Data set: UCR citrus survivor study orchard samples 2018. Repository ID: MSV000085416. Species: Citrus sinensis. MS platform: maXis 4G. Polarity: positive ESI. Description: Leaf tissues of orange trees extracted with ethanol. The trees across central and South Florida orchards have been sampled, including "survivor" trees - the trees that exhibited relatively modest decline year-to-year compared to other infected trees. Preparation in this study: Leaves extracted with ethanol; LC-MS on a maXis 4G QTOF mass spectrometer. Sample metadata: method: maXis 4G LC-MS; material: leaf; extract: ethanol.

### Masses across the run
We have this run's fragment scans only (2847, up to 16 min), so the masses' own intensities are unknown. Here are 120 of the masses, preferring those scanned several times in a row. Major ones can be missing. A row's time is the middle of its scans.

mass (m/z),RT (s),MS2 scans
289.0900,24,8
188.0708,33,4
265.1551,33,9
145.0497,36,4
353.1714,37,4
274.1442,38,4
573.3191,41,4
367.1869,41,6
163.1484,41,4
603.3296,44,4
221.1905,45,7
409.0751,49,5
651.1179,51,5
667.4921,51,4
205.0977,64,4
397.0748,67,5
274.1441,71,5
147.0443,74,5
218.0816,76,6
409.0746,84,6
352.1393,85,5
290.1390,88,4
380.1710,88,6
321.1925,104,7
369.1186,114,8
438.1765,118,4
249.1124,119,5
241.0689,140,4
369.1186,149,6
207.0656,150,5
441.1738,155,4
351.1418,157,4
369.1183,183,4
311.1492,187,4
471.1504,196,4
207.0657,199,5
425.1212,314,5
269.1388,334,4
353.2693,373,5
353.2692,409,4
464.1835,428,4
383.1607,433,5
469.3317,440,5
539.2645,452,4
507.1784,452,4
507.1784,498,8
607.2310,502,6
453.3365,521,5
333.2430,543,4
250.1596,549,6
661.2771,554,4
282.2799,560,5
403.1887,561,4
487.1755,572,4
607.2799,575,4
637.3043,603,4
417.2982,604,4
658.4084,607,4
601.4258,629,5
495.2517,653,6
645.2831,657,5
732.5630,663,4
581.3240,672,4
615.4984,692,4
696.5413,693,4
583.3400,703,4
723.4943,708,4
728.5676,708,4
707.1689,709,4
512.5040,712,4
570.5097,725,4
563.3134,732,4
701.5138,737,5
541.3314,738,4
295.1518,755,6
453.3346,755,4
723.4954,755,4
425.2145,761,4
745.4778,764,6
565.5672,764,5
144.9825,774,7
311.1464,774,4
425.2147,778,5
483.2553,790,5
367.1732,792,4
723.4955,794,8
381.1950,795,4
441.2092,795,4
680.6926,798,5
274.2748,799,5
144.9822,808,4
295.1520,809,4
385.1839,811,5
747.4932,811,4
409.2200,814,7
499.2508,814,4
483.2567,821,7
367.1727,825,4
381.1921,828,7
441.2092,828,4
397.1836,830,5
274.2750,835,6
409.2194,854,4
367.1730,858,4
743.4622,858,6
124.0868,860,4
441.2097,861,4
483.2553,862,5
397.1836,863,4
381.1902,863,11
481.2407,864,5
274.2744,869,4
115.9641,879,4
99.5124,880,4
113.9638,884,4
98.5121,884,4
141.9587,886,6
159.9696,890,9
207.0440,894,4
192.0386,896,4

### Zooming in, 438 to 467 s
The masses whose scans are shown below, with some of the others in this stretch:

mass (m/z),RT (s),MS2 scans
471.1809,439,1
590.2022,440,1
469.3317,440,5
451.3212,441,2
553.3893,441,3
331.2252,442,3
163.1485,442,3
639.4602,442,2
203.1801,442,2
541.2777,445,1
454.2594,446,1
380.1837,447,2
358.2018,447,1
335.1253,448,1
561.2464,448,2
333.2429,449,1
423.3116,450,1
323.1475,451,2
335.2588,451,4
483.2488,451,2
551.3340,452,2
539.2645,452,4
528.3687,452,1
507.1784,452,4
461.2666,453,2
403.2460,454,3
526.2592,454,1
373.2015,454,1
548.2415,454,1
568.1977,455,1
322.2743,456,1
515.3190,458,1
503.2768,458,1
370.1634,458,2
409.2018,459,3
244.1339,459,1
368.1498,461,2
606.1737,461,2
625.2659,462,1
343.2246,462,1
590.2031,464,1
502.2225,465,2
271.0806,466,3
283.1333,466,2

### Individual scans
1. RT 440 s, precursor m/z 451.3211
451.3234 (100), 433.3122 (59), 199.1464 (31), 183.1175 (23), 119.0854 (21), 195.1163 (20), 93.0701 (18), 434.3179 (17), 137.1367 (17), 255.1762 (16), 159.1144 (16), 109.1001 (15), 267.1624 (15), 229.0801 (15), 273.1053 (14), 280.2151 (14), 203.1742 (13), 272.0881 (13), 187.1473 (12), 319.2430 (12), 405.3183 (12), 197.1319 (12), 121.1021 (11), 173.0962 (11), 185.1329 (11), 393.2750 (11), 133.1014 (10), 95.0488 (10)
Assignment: Composition C30H43O3+; not identified further.

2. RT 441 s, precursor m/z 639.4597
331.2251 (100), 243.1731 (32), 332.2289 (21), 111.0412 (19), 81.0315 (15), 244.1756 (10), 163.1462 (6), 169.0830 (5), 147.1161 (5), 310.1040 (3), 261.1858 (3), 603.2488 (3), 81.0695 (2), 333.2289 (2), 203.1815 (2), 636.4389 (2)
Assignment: Ion formula probably C38H64NaO6+.
Peak assignments:
  m/z 81.0315 C3H6NaO+
  m/z 111.0412 C4H8NaO2+
  m/z 147.1161 C11H15+
  m/z 169.0830 C7H14NaO3+
  m/z 243.1731 C15H24NaO+
  m/z 331.2251 C19H32NaO3+

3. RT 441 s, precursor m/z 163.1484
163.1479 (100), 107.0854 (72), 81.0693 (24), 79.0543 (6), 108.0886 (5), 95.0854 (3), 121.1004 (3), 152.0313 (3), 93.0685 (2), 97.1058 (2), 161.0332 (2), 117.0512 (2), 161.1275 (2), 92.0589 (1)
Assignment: Composition C12H19+; not identified further. A better scan would help confirm this.
Peak assignments:
  m/z 79.0543 C6H7+ (loss of C6H12)
  m/z 81.0693 C6H9+ (loss of C6H10)
  m/z 95.0854 C7H11+ (loss of C5H8)
  m/z 107.0854 C8H11+ (loss of C4H8)
  m/z 163.1479 C12H19+ precursor

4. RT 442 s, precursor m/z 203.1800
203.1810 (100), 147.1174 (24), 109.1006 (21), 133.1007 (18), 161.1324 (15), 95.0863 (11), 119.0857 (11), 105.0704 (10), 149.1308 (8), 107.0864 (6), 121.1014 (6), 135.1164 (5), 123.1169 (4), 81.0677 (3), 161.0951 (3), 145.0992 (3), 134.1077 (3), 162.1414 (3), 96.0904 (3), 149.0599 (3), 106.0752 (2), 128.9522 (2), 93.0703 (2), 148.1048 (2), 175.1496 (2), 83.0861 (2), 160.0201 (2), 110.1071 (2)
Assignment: Composition C15H23+; not identified further.
Peak assignments:
  m/z 83.0861 C6H11+
  m/z 93.0703 C7H9+
  m/z 95.0863 C7H11+
  m/z 105.0704 C8H9+ (loss of C7H14)
  m/z 107.0864 C8H11+ (loss of C7H12)
  m/z 109.1006 C8H13+ (loss of C7H10)
  m/z 119.0857 C9H11+ (loss of C6H12)
  m/z 121.1014 C9H13+ (loss of C6H10)
  m/z 123.1169 C9H15+ (loss of C6H8)
  m/z 133.1007 C10H13+ (loss of C5H10)
  m/z 135.1164 C10H15+ (loss of C5H8)
  m/z 147.1174 C11H15+ (loss of C4H8)
  m/z 161.1324 C12H17+ (loss of C3H6)
  m/z 162.1414 C12H18+•
  m/z 203.1810 C15H23+ precursor

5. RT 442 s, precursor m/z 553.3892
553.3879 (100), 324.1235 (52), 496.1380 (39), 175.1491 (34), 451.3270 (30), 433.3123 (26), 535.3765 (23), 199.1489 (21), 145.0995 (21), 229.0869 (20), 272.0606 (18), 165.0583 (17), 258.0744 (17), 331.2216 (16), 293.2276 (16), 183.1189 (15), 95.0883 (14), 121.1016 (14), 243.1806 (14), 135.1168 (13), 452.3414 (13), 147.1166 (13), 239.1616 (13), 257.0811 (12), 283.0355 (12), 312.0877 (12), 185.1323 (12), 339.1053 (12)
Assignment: Ion formula probably C35H53O5+.

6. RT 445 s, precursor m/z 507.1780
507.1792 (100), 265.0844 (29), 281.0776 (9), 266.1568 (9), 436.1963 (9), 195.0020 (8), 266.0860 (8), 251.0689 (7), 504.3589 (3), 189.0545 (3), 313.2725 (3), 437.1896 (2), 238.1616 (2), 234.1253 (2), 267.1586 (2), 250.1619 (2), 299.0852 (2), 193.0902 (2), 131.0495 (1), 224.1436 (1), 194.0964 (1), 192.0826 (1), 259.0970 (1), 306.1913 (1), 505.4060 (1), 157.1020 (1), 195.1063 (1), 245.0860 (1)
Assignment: Ion formula probably C30H28NaO6+. A better scan would help confirm this.

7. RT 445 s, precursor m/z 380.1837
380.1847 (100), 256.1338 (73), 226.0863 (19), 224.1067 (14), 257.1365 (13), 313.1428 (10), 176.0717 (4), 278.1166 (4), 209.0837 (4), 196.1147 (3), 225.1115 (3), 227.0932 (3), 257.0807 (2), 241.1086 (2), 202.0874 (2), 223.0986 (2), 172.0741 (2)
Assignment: Ion C21H27NNaO4+, likely [M+Na]+ of C21H27NO4; structure open. Likely class: Quinolines and derivatives.
Peak assignments:
  m/z 176.0717 C10H10NO2+
  m/z 224.1067 C15H14NO+
  m/z 226.0863 C14H12NO2+
  m/z 256.1338 C16H18NO2+
  m/z 313.1428 C19H21O4+ (loss of C2H6NNa)
  m/z 380.1847 C21H27NNaO4+ precursor

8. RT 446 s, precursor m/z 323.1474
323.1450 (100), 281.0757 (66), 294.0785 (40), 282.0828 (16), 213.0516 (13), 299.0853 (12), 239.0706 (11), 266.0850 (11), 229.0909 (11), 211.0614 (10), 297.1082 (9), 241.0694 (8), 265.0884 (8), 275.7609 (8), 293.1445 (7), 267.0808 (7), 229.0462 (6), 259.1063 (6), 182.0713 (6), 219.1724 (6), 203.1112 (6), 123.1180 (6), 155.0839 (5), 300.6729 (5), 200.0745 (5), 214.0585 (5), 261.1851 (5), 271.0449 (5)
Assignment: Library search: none. No formula scored well.

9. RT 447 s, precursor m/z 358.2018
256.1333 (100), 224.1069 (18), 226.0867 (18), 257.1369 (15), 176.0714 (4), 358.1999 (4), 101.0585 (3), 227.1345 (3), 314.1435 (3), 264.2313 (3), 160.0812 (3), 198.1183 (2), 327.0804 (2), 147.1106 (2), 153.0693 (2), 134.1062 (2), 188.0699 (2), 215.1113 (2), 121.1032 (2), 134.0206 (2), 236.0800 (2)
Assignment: Comes out with scan 7, and together they fit one molecule, C21H27NO4, as [M+Na]+ there and [M+H]+ here. The ion is then C21H28NO4+.
Peak assignments:
  m/z 224.1069 C15H14NO+
  m/z 226.0867 C14H12NO2+
  m/z 256.1333 C16H18NO2+
  m/z 358.1999 C21H28NO4+ precursor

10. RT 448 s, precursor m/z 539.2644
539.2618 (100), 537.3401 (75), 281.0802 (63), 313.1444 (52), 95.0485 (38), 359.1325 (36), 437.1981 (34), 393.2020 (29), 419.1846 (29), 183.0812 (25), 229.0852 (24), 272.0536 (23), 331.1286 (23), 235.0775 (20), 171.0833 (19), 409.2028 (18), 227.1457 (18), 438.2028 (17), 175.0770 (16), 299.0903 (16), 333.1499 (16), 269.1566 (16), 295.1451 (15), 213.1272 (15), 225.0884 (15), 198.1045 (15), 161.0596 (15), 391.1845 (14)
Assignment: Ion formula probably C31H39O8+. This ion alone may not settle the call.
Peak assignments:
  m/z 95.0485 C6H7O+
  m/z 161.0596 C10H9O2+
  m/z 183.0812 C13H11O+
  m/z 198.1045 C14H14O+•
  m/z 213.1272 C15H17O+
  m/z 229.0852 C14H13O3+
  m/z 272.0536 C11H12O8+•
  m/z 281.0802 C17H13O4+
  m/z 313.1444 C19H21O4+
  m/z 333.1499 C22H21O3+
  m/z 409.2028 C25H29O5+
  m/z 419.1846 C26H27O5+
  m/z 539.2618 C31H39O8+ precursor

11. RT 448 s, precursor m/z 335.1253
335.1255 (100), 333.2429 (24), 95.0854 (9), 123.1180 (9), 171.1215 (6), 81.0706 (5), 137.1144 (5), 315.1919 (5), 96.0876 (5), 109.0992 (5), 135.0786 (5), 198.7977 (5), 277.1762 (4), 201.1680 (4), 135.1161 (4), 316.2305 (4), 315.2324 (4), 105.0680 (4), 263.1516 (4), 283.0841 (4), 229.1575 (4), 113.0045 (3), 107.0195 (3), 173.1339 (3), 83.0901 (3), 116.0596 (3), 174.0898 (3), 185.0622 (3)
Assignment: Ion formula probably C19H20NaO4+. This ion alone may not settle the call.

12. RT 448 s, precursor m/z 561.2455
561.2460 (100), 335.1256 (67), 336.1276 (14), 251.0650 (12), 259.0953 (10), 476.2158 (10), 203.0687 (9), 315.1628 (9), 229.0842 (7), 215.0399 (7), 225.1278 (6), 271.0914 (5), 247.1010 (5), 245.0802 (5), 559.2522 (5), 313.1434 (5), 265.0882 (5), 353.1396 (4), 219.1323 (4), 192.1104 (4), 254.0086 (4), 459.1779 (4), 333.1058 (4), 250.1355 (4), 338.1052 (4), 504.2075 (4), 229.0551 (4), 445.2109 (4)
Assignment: Ion formula probably C31H38NaO8+. A better scan would help confirm this.
Peak assignments:
  m/z 203.0687 C10H12NaO3+
  m/z 225.1278 C16H17O+
  m/z 229.0842 C12H14NaO3+
  m/z 245.0802 C14H13O4+
  m/z 313.1434 C19H21O4+
  m/z 335.1256 C19H20NaO4+
  m/z 353.1396 C21H21O5+
  m/z 459.1779 C26H28NaO6+
  m/z 476.2158 C27H33NaO6+•
  m/z 561.2460 C31H38NaO8+ precursor

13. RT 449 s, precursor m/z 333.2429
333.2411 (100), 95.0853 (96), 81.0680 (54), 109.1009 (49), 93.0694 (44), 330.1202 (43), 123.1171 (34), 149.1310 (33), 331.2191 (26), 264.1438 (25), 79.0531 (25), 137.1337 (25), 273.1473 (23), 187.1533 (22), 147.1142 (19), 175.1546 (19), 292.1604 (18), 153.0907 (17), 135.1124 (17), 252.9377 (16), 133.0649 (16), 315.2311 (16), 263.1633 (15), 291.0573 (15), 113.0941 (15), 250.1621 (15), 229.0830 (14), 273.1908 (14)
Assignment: Composition C21H33O3+; not identified further. Some main peaks are unassigned, so the spectrum may be mixed.

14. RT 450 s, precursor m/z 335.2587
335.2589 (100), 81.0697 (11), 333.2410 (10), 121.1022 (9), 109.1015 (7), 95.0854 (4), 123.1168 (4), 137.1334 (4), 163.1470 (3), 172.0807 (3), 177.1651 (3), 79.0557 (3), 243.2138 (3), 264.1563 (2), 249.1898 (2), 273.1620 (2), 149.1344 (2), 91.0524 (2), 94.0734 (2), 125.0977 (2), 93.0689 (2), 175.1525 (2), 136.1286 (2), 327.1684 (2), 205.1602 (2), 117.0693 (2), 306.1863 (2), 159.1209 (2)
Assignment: Composition C21H35O3+; not identified further.

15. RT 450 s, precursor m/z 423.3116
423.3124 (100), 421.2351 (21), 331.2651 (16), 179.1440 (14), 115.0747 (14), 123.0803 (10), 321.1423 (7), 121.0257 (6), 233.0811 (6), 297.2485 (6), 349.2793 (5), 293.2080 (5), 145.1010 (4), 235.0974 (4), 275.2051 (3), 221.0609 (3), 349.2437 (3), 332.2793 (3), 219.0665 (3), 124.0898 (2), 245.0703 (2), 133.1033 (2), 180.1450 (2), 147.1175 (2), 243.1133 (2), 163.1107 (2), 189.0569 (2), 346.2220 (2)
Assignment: Ion formula probably C25H43O5+. A better scan would help confirm this.

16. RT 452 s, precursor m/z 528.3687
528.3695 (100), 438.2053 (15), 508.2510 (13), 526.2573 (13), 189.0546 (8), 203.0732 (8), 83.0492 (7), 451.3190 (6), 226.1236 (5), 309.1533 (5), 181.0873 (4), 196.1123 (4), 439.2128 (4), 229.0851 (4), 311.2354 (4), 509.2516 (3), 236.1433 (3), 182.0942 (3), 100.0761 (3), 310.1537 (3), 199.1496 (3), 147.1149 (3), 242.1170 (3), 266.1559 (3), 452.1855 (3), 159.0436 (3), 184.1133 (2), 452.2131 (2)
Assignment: Ion formula probably C32H50NO5+. This ion alone may not settle the call.

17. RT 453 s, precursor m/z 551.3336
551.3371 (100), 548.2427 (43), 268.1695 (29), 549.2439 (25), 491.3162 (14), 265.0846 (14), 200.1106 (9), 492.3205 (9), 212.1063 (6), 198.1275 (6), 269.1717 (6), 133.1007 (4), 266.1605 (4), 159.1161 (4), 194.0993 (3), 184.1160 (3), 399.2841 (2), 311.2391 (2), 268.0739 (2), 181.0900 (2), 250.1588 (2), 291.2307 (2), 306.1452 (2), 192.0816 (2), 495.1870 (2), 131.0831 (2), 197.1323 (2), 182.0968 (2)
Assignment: Ion C32H48NaO6+, likely [M+Na]+ of C32H48O6; structure open.

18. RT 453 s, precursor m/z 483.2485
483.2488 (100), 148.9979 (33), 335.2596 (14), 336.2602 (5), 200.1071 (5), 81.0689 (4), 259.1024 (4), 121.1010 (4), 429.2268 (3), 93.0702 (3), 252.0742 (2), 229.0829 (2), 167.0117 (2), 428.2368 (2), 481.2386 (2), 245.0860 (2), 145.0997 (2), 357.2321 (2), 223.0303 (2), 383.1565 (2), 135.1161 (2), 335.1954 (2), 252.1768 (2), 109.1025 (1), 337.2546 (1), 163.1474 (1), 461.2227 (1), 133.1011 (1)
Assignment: Ion C23H41NaO7P+, likely [M+Na]+ of C23H41O7P; structure open. Likely class: Glycerophospholipids. This ion alone may not settle the call.
Peak assignments:
  m/z 93.0702 C7H9+
  m/z 121.1010 C9H13+
  m/z 133.1011 C10H13+
  m/z 135.1161 C10H15+
  m/z 148.9979 C2H7NaO4P+
  m/z 163.1474 C12H19+
  m/z 335.1954 C14H33NaO5P+
  m/z 483.2488 C23H41NaO7P+ precursor

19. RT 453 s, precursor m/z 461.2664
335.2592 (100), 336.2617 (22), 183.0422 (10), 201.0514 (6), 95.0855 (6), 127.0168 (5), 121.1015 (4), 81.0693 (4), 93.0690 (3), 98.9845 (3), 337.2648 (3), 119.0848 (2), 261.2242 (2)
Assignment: Appears at about the same time as scan 18, and the two masses fit one molecule, C23H41O7P, as [M+Na]+ there and [M+H]+ here. So this ion is probably C23H42O7P+.
Peak assignments:
  m/z 95.0855 C7H11+
  m/z 183.0422 C5H12O5P+
  m/z 335.2592 C21H35O3+
Ranked candidates for C23H41O7P [M+H]+:
  CCC=CCC=CCC=CCCCCCCCC(=O)OCC(O)COP(=O)(O)OCC (0.44)
  CCC=CCC=CCC=CCCCCCCCC(=O)OC(CO)COP(=O)(O)OCC (in silico) (0.04)
  none of these (0.52)

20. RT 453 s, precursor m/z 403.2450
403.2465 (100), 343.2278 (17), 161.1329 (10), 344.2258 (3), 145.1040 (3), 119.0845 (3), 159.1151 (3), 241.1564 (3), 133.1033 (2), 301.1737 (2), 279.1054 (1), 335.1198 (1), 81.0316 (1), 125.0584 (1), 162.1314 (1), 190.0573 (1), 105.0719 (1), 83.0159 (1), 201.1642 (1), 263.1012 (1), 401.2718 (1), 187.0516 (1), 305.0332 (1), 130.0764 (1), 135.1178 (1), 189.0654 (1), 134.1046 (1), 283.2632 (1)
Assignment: Composition C22H36NaO5+; not identified further. A better scan would help confirm this.
Peak assignments:
  m/z 81.0316 C3H6NaO+
  m/z 125.0584 C5H10NaO2+
  m/z 135.1178 C10H15+
  m/z 161.1329 C12H17+
  m/z 201.1642 C15H21+
  m/z 241.1564 C15H22NaO+
  m/z 283.2632 C18H35O2+
  m/z 343.2278 C22H31O3+
  m/z 403.2465 C22H36NaO5+ precursor

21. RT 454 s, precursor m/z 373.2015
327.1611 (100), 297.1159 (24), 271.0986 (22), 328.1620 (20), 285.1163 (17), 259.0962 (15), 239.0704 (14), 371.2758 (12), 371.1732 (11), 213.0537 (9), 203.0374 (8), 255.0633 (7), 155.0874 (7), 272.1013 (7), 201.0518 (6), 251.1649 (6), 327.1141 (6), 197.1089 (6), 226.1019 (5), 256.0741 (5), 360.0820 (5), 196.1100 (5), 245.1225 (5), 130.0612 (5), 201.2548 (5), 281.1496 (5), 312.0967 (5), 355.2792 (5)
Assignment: Composition C22H29O5+; not identified further.

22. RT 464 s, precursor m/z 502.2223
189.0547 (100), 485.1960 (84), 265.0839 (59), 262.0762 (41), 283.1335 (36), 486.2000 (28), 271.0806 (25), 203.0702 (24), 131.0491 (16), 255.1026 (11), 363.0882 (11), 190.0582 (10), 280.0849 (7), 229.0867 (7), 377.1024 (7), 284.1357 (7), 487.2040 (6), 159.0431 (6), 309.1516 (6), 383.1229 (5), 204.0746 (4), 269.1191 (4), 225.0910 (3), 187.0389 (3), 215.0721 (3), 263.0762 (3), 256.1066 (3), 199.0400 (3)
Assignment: Ion C30H32NO6+, likely [M+NH4]+ of C30H28O6; structure open. Likely class: Coumarins and derivatives.
Peak assignments:
  m/z 131.0491 C9H7O+
  m/z 189.0547 C11H9O3+
  m/z 203.0702 C12H11O3+
  m/z 229.0867 C14H13O3+
  m/z 255.1026 C16H15O3+
  m/z 283.1335 C18H19O3+
  m/z 377.1024 C22H17O6+
  m/z 485.1960 C30H29O6+ (loss of NH3)

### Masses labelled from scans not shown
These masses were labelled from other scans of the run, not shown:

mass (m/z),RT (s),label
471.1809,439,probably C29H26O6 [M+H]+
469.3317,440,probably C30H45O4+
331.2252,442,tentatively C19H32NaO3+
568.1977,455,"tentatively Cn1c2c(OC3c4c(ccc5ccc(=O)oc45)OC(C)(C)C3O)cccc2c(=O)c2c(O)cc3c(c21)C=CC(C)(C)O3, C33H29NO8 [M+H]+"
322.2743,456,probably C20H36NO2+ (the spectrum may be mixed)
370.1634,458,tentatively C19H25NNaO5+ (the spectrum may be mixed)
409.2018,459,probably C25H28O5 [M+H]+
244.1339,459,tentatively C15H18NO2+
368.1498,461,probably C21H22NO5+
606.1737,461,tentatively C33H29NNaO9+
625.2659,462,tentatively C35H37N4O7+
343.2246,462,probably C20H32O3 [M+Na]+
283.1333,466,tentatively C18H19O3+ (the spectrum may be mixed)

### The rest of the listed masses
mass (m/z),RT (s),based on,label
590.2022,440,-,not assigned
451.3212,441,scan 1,probably C30H43O3+
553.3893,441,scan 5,tentatively C35H53O5+
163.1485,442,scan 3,probably C12H19+
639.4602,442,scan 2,tentatively C38H64NaO6+
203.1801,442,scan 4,C15H23+
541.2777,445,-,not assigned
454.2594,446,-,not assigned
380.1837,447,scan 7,probably C21H27NO4 [M+Na]+
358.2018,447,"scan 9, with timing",probably [M+H]+ of the molecule that gives 380.1837 (C21H27NO4)
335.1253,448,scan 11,tentatively C19H20NaO4+
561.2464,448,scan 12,tentatively C31H38NaO8+
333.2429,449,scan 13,probably C21H33O3+ (the spectrum may be mixed)
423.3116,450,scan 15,tentatively C25H43O5+
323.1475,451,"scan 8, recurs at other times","not assigned (perhaps background, or a peak's tail)"
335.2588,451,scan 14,probably C21H35O3+
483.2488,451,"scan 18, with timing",probably [M+Na]+ of the molecule that gives 461.2666 (C23H41O7P)
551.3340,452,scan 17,probably C32H48O6 [M+Na]+
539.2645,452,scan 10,tentatively C31H39O8+
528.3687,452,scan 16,tentatively C32H50NO5+
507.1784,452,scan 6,tentatively C30H28NaO6+
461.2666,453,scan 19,probably C23H41O7P [M+H]+
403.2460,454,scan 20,probably C22H36NaO5+
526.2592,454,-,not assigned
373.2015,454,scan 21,probably C22H29O5+
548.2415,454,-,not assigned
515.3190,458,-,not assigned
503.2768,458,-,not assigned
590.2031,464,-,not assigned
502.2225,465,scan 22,probably C30H28O6 [M+NH4]+
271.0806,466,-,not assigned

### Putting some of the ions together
- At 447 s, 2 masses probably come from one molecule, C21H27NO4: 380.1837 [M+Na]+ and 358.2018 [M+H]+.
- At 453 s, 2 masses probably come from one molecule, C23H41O7P: 461.2666 [M+H]+ and 483.2488 [M+Na]+.